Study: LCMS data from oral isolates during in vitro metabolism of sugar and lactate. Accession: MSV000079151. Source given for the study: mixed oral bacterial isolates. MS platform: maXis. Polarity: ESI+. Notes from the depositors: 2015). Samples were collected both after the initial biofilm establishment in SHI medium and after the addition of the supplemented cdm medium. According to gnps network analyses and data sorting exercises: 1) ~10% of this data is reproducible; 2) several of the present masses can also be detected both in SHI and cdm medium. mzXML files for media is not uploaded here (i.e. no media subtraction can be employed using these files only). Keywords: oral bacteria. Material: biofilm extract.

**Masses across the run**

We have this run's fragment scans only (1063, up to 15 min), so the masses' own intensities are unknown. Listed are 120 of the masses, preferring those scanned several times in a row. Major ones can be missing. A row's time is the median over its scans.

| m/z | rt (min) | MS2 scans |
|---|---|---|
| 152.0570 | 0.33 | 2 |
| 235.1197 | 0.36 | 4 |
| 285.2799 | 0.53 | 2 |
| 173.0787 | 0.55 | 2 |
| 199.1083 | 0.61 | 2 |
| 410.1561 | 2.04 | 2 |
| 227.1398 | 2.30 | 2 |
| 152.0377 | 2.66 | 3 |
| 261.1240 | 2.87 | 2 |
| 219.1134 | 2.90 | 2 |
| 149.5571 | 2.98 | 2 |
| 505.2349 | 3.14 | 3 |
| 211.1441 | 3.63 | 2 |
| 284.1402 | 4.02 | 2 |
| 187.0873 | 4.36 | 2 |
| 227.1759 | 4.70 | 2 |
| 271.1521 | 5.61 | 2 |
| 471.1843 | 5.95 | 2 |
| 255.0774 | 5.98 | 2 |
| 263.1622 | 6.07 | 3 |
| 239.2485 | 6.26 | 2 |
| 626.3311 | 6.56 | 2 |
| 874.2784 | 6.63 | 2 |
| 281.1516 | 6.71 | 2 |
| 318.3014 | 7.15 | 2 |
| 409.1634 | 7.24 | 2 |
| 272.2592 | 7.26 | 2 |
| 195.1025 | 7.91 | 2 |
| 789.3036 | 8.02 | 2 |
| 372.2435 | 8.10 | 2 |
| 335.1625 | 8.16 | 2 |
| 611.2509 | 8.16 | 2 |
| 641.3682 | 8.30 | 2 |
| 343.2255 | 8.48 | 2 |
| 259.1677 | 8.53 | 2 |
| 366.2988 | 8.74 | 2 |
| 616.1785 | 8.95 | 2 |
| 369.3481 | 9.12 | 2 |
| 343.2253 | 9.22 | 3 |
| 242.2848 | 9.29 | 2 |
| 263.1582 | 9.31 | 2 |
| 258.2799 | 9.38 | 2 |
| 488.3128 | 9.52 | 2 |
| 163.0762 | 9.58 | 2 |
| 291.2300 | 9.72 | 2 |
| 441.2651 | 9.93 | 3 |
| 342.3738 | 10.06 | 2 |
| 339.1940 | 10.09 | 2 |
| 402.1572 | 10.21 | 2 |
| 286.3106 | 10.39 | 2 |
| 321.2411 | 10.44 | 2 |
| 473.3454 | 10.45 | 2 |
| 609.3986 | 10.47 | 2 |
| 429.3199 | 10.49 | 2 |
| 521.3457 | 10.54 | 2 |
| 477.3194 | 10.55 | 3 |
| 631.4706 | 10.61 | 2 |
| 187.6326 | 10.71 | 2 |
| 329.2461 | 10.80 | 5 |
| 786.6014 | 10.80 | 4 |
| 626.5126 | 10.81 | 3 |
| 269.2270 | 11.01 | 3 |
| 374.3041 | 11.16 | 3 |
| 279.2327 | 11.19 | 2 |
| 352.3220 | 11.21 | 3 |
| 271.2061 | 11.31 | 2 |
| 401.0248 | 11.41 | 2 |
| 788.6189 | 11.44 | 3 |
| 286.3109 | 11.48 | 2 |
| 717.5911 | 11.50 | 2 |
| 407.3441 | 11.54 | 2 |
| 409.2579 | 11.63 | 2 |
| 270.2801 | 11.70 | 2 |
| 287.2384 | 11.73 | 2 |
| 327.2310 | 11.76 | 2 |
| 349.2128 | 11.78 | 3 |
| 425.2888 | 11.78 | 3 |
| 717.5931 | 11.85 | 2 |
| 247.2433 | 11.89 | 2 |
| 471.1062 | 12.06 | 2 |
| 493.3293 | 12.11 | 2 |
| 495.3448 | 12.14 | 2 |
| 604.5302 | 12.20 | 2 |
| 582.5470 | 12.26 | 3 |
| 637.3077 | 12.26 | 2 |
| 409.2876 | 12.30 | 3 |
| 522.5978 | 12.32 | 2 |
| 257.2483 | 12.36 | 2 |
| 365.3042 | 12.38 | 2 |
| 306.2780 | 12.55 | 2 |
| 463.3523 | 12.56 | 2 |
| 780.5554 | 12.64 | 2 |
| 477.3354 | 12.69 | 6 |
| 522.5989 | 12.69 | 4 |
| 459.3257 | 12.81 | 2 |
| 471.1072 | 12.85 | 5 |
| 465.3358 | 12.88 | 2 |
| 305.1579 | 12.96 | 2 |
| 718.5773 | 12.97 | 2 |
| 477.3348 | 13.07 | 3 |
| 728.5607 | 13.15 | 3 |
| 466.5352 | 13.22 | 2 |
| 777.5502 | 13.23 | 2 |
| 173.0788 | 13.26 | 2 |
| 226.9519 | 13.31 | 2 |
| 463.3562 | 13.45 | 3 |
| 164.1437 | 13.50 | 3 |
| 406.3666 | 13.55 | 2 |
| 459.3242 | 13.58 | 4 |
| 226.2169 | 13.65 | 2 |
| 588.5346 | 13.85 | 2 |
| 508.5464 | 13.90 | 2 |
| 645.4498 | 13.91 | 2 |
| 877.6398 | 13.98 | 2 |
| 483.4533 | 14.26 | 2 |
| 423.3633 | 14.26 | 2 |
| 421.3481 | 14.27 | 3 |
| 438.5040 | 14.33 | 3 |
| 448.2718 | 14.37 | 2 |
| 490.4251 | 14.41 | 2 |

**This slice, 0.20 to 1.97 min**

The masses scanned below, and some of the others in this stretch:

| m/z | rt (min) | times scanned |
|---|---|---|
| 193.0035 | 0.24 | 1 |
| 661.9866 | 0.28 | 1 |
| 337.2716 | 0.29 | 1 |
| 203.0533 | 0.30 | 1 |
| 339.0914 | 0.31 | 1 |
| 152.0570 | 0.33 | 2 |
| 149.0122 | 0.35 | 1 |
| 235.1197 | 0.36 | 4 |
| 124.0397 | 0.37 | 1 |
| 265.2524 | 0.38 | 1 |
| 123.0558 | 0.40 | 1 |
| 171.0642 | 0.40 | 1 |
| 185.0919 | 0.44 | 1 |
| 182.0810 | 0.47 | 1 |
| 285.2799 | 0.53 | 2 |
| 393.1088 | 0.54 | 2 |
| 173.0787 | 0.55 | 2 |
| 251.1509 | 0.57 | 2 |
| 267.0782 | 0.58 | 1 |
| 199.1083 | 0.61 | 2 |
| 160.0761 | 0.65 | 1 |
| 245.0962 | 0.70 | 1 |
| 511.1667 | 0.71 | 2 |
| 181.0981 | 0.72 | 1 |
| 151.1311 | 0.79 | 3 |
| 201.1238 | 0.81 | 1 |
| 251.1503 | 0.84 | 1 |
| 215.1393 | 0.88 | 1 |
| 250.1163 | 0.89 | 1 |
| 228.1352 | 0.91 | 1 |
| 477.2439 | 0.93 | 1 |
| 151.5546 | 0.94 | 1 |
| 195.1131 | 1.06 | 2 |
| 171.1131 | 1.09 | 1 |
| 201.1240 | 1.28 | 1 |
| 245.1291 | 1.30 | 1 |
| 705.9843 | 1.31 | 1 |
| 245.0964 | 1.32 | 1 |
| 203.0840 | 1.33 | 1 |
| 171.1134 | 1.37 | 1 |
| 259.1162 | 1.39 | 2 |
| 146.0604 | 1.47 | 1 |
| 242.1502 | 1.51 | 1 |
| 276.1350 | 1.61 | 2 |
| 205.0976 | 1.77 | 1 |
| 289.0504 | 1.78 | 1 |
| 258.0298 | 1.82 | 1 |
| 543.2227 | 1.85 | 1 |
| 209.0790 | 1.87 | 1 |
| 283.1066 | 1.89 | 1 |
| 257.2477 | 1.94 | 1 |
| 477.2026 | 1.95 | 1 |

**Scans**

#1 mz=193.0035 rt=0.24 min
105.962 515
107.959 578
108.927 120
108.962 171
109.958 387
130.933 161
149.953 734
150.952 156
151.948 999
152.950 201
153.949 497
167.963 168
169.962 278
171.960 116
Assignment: Reads as inorganic or metal-containing ion. Estimated probability 0.80.

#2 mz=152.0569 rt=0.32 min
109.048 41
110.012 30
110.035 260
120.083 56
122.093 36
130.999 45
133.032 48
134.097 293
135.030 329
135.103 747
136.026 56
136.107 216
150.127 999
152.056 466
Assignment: The ion is C5H6N5O+. Some main peaks are unassigned, so the spectrum may be mixed.

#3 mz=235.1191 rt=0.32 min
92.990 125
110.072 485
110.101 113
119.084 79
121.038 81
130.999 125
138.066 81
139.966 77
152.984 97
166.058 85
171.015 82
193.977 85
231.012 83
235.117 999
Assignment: Best ion formula, uncertain: C11H15N4O2+. This scan alone may not settle the call.

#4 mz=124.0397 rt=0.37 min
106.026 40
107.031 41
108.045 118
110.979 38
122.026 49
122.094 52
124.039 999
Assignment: Best ion formula, uncertain: C6H6NO2+.

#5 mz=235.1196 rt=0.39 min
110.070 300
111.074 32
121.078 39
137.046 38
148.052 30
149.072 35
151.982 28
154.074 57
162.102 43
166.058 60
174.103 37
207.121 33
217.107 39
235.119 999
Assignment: Best ion formula, uncertain: C11H15N4O2+. Estimated probability 0.85.
Peaks:
- 110.070 C5H8N3+
- 121.078 C7H9N2+
- 137.046 C5H5N4O+ (C6H10O lost)
- 149.072 C8H9N2O+ (C3H6N2O lost)
- 162.102 C9H12N3+ (C2H3NO2 lost)
- 174.103 C10H12N3+ (CH3NO2 lost)
- 207.121 C10H15N4O+ (CO lost)
- 217.107 C11H13N4O+ (H2O lost)
- 235.119 C11H15N4O2+ (precursor)

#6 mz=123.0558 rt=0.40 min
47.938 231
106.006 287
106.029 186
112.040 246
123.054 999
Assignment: The ion is C6H7N2O+. This scan alone may not settle the call.

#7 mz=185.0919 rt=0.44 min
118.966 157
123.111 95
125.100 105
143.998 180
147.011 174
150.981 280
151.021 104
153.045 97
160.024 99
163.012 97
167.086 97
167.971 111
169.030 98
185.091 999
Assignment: Best ion formula, uncertain: C8H13N2O3+. This scan alone may not settle the call. Some main peaks are unassigned, so the spectrum may be mixed.

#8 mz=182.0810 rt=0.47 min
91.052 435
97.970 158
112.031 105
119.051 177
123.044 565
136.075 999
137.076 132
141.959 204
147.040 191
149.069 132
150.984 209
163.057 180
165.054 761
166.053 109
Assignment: Tentatively Tyrosine, NC(Cc1ccc(O)cc1)C(=O)O (C9H11NO3, [M+H]+). Estimated probability 0.56. Class: Carboxylic acids and derivatives.
Possible structures for C9H11NO3 [M+H]+ (probability):
- Tyrosine, NC(Cc1ccc(O)cc1)C(=O)O (0.56)
- o-Tyrosine, NC(Cc1ccccc1O)C(=O)O (0.04)
- other (0.40)
Peaks:
- 119.051 C8H7O+ (CH5NO2 lost)
- 123.044 C7H7O2+ (C2H5NO lost)
- 136.075 C8H10NO+ (CH2O2 lost)
- 165.054 C9H9O3+ (NH3 lost)

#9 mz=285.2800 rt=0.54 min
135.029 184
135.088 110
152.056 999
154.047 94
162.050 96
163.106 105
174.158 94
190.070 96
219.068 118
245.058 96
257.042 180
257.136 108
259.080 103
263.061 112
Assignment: Unassigned.

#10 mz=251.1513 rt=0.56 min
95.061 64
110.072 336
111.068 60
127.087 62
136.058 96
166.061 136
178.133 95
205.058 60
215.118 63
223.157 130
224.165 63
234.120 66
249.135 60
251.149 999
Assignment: Best ion formula, uncertain: C12H19N4O2+. This scan alone may not settle the call.

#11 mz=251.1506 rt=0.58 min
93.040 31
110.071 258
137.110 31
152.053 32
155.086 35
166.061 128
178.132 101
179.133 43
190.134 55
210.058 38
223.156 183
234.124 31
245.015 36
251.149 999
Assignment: Ion C12H19N4O2+, likely [M+H]+ of C12H18N4O2; structure open. This scan alone may not settle the call. Estimated probability 0.74.
Peaks:
- 110.071 C5H8N3+
- 166.061 C7H8N3O2+ (C5H11N lost)
- 178.132 C10H16N3+ (C2H3NO2 lost)
- 190.134 C11H16N3+ (CH3NO2 lost)
- 223.156 C11H19N4O+ (CO lost)
- 234.124 C12H16N3O2+ (NH3 lost)
- 251.149 C12H19N4O2+ (precursor)

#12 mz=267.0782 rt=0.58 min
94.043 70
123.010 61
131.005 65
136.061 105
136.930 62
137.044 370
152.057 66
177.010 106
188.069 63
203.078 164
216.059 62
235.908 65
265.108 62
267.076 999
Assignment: Best ion formula, uncertain: C10H16N2NaO3S+. This scan alone may not settle the call. Estimated probability 0.61.
Possible structures for C10H16N2O3S [M+Na]+ (probability):
- Cyclo(L-Pro-OMet), C[S+]([O-])CCC1NC(=O)C2CCCN2C1=O (0.22)
- other (0.78)
Peaks:
- 123.010 C3H7O3S+
- 203.078 C9H12N2NaO2+ (CH4OS lost)
- 267.076 C10H16N2NaO3S+ (precursor)

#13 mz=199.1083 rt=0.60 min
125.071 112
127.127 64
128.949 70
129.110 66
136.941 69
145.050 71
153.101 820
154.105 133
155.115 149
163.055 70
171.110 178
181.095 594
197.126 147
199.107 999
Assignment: Ion C9H15N2O3+, likely [M+H]+ of C9H14N2O3; structure open. Estimated probability 0.82.
Peaks:
- 125.071 C6H9N2O+ (C3H6O2 lost)
- 153.101 C8H13N2O+ (CH2O2 lost)
- 181.095 C9H13N2O2+ (H2O lost)
- 199.107 C9H15N2O3+ (precursor)

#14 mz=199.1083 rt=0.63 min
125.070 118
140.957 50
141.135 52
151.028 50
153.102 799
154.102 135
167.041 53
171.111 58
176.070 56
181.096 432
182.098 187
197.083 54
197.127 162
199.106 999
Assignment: Ion C9H15N2O3+, likely [M+H]+ of C9H14N2O3; structure open. Estimated probability 0.78.
Peaks:
- 125.070 C6H9N2O+ (C3H6O2 lost)
- 153.102 C8H13N2O+ (CH2O2 lost)
- 171.111 C8H15N2O2+ (CO lost)
- 181.096 C9H13N2O2+ (H2O lost)
- 199.106 C9H15N2O3+ (precursor)

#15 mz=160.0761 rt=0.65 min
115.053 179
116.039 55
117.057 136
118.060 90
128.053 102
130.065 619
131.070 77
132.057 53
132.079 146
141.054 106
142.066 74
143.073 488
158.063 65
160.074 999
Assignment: Ion C10H10NO+, likely [M+H]+ of C10H9NO; structure open. Estimated probability 0.91.
Possible structures for C10H9NO [M+H]+ (probability):
- quinolin-4-ylmethanol, OCc1ccnc2ccccc12 (0.21)
- 2,3-dihydro-1H-furo[3,4-f]indole, c1occ2cc3c(cc12)CCN3 (0.04)
- other (0.75)
Peaks:
- 115.053 C9H7+ (CH3NO lost)
- 130.065 C9H8N+ (CH2O lost)
- 132.079 C9H10N+ (CO lost)
- 142.066 C10H8N+ (H2O lost)
- 160.074 C10H10NO+ (precursor)

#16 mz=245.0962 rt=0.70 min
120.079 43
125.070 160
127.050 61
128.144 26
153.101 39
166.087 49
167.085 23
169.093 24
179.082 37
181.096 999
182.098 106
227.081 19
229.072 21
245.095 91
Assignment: [M+H]+ of C10H16N2O3S; a weak lead is Cyclo(L-Pro-OMet), C[S+]([O-])CCC1NC(=O)C2CCCN2C1=O or something close to it. Estimated probability 0.59. Class: Carboxylic acids and derivatives.
Peaks:
- 120.079 C8H10N+
- 125.070 C6H9N2O+
- 127.050 C5H7N2O2+
- 181.096 C9H13N2O2+ (CH4OS lost)
- 245.095 C10H17N2O3S+ (precursor)

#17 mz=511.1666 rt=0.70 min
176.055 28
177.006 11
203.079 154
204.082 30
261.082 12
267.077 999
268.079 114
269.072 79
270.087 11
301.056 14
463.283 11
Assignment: Appears at about the same time as scan 16, and the two masses fit one molecule, C10H16N2O3S, as [M+H]+ there and [2M+Na]+ here. So this ion is probably C20H32N4NaO6S2+.

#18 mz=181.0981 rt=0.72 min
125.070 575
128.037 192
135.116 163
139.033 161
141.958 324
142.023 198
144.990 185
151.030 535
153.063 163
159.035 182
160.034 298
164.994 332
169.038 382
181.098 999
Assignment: Best ion formula, uncertain: C9H13N2O2+. This scan alone may not settle the call. Some main peaks are unassigned, so the spectrum may be mixed.

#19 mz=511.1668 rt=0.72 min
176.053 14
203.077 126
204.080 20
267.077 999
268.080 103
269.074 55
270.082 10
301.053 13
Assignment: Comes out with scan 16, and the two masses fit one molecule, C10H16N2O3S, as [M+H]+ there and [2M+Na]+ here. The ion is then C20H32N4NaO6S2+.

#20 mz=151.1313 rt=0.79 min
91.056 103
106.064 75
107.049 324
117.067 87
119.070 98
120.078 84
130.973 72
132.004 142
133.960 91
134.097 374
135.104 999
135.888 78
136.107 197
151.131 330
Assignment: Unknown.

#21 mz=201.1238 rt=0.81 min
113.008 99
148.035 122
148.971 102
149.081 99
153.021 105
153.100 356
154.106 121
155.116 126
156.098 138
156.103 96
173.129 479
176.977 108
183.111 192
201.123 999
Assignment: Best ion formula, uncertain: C9H17N2O3+. This scan alone may not settle the call.

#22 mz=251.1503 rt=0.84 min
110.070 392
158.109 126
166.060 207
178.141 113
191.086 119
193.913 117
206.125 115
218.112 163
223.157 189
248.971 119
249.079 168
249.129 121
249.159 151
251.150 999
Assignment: No confident match or formula.

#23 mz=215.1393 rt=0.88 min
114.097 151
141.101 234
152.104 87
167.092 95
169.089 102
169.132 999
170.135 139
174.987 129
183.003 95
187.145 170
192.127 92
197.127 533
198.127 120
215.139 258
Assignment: Ion C10H19N2O3+, likely [M+H]+ of C10H18N2O3; structure open. Estimated probability 0.78.
Peaks:
- 141.101 C7H13N2O+ (C3H6O2 lost)
- 169.132 C9H17N2O+ (CH2O2 lost)
- 187.145 C9H19N2O2+ (CO lost)
- 197.127 C10H17N2O2+ (H2O lost)
- 215.139 C10H19N2O3+ (precursor)

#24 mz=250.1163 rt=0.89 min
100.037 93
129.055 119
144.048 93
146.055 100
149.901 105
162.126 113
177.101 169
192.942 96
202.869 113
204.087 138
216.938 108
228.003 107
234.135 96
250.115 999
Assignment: The ion is C10H17N3NaO3+. Another ion of the same compound would help confirm this.

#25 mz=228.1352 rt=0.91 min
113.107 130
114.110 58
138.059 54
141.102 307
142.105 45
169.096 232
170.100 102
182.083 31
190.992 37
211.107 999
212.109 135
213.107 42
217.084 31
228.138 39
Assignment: Ion C10H18N3O3+, likely [M+H]+ of C10H17N3O3; structure open. Estimated probability 0.84. Class: Carboxylic acids and derivatives. This scan alone may not settle the call.
Possible structures for C10H17N3O3 [M+H]+ (probability):
- Cordycedipeptide A, CCC(C)C1NC(=O)C(CC(N)=O)NC1=O (0.35)
- CC(C)CC1NC(=O)C(CC(N)=O)NC1=O (0.18)
- other (0.47)
Peaks:
- 113.107 C6H13N2+
- 141.102 C7H13N2O+ (C3H5NO2 lost)
- 169.096 C8H13N2O2+ (C2H5NO lost)
- 211.107 C10H15N2O3+ (NH3 lost)

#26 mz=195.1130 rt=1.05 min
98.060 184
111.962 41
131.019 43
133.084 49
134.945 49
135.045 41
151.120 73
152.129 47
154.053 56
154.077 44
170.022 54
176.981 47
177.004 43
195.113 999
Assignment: Best ion formula, uncertain: C10H15N2O2+. This scan alone may not settle the call.

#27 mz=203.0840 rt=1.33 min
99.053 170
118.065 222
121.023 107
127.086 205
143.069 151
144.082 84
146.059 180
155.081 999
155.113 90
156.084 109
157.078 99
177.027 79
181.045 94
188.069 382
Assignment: Ion C8H15N2O2S+, likely [M+H]+ of C8H14N2O2S; structure open. Estimated probability 0.91.
Peaks:
- 118.065 C8H8N+
- 127.086 C6H11N2O+ (C2H4OS lost)
- 144.082 C7H14NS+ (CHNO2 lost)
- 155.081 C7H11N2O2+ (CH4S lost)
- 157.078 C7H13N2S+ (CH2O2 lost)

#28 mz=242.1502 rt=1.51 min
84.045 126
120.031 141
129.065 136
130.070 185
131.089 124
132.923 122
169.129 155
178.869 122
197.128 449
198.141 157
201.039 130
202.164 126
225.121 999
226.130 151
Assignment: Tentative formulas, best first: C11H20N3O3+, score 0.82. The first would be C11H19N3O3 as [M+H]+. Assuming C11H20N3O3+: fragment formulas: 225.121 C11H17N2O3+, 197.128 C10H17N2O2+, 129.065 C5H9N2O2+, 84.045 C4H6NO+. Mass differences fit NH3 to 225.121, CH3NO to 197.128.

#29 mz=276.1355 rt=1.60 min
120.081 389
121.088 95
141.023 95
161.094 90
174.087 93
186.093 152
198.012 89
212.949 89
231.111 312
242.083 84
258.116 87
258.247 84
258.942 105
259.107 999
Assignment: Best ion formula, uncertain: C14H18N3O3+. Estimated probability 0.57.
Peaks:
- 120.081 C8H10N+
- 174.087 C6H12N3O3+
- 186.093 C12H12NO+ (C2H6N2O2 lost)
- 231.111 C13H15N2O2+ (CH3NO lost)
- 259.107 C14H15N2O3+ (NH3 lost)

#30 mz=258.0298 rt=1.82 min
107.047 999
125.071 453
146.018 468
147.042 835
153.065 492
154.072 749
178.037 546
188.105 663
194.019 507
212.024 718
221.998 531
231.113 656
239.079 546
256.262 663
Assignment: Mass differences fit CH2O2 to 212.024.

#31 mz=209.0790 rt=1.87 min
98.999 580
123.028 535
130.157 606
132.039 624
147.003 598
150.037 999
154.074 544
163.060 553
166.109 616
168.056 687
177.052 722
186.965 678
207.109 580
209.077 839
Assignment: Mass differences fit CH4O to 177.052.

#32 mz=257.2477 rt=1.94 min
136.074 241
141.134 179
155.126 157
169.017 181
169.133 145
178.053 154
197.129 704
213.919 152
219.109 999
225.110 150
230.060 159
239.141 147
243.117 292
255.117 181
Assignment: No confident match or formula.

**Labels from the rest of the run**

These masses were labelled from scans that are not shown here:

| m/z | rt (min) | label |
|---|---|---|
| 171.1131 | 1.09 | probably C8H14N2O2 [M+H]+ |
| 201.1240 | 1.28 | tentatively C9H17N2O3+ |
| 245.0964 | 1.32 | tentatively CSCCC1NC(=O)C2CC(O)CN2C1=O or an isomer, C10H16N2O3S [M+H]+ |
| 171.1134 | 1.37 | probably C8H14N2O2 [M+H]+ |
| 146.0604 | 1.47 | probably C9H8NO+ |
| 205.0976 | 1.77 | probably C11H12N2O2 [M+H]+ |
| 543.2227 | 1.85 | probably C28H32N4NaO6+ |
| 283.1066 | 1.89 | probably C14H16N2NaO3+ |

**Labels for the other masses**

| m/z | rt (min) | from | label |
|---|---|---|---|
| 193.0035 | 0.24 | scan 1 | probably an inorganic or metal-containing ion |
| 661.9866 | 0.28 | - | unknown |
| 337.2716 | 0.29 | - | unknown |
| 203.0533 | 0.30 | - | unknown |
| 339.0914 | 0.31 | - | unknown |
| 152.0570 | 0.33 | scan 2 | probably C5H6N5O+ (the spectrum may be mixed) |
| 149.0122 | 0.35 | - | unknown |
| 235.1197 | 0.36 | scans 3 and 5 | tentatively C11H15N4O2+ |
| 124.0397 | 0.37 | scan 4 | tentatively C6H6NO2+ |
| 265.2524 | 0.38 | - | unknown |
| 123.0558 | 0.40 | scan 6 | probably C6H7N2O+ |
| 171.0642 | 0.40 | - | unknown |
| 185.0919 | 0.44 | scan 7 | tentatively C8H13N2O3+ (the spectrum may be mixed) |
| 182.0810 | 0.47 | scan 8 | tentatively Tyrosine, C9H11NO3 [M+H]+ |
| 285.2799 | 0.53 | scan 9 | unknown |
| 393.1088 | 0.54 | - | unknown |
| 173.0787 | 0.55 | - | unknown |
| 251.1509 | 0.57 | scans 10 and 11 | probably C12H18N4O2 [M+H]+ |
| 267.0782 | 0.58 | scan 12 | tentatively C10H16N2NaO3S+ |
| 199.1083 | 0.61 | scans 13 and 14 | probably C9H14N2O3 [M+H]+ |
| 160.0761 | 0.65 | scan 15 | probably C10H9NO [M+H]+ |
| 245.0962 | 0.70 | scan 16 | tentatively Cyclo(L-Pro-OMet) or an isomer, C10H16N2O3S [M+H]+ |
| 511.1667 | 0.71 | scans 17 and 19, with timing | probably [2M+Na]+ of the molecule that gives 245.0962 (tentatively Cyclo(L-Pro-OMet) or an isomer) |
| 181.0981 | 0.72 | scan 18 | tentatively C9H13N2O2+ (the spectrum may be mixed) |
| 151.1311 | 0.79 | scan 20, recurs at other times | unknown (perhaps background, or a peak's tail) |
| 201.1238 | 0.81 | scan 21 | tentatively C9H17N2O3+ |
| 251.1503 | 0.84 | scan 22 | unknown |
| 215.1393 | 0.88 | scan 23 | probably C10H18N2O3 [M+H]+ |
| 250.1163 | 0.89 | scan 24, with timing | probably [M+Na]+ of the molecule that gives 228.1352 (C10H17N3O3) |
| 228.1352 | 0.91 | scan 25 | probably C10H17N3O3 [M+H]+ |
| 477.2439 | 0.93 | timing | probably [2M+Na]+ of the molecule that gives 228.1352 (C10H17N3O3) |
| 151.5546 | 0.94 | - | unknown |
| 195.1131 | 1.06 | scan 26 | tentatively C10H15N2O2+ |
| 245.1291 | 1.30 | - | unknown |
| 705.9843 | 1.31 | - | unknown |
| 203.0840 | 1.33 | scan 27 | probably C8H14N2O2S [M+H]+ |
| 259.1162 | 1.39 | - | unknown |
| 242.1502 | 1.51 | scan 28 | unknown |
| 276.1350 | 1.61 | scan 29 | tentatively C14H18N3O3+ |
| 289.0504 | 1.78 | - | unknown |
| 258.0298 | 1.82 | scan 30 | unknown |
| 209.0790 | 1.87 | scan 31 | unknown |
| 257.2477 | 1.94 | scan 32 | unknown |
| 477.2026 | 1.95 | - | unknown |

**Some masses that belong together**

- At 0.70 min, 2 masses probably come from one molecule, tentatively Cyclo(L-Pro-OMet) or an isomer (C10H16N2O3S): 245.0962 [M+H]+ and 511.1667 [2M+Na]+.
- At 0.91 min, 3 masses probably come from one molecule, C10H17N3O3: 228.1352 [M+H]+, 250.1163 [M+Na]+ and 477.2439 [2M+Na]+.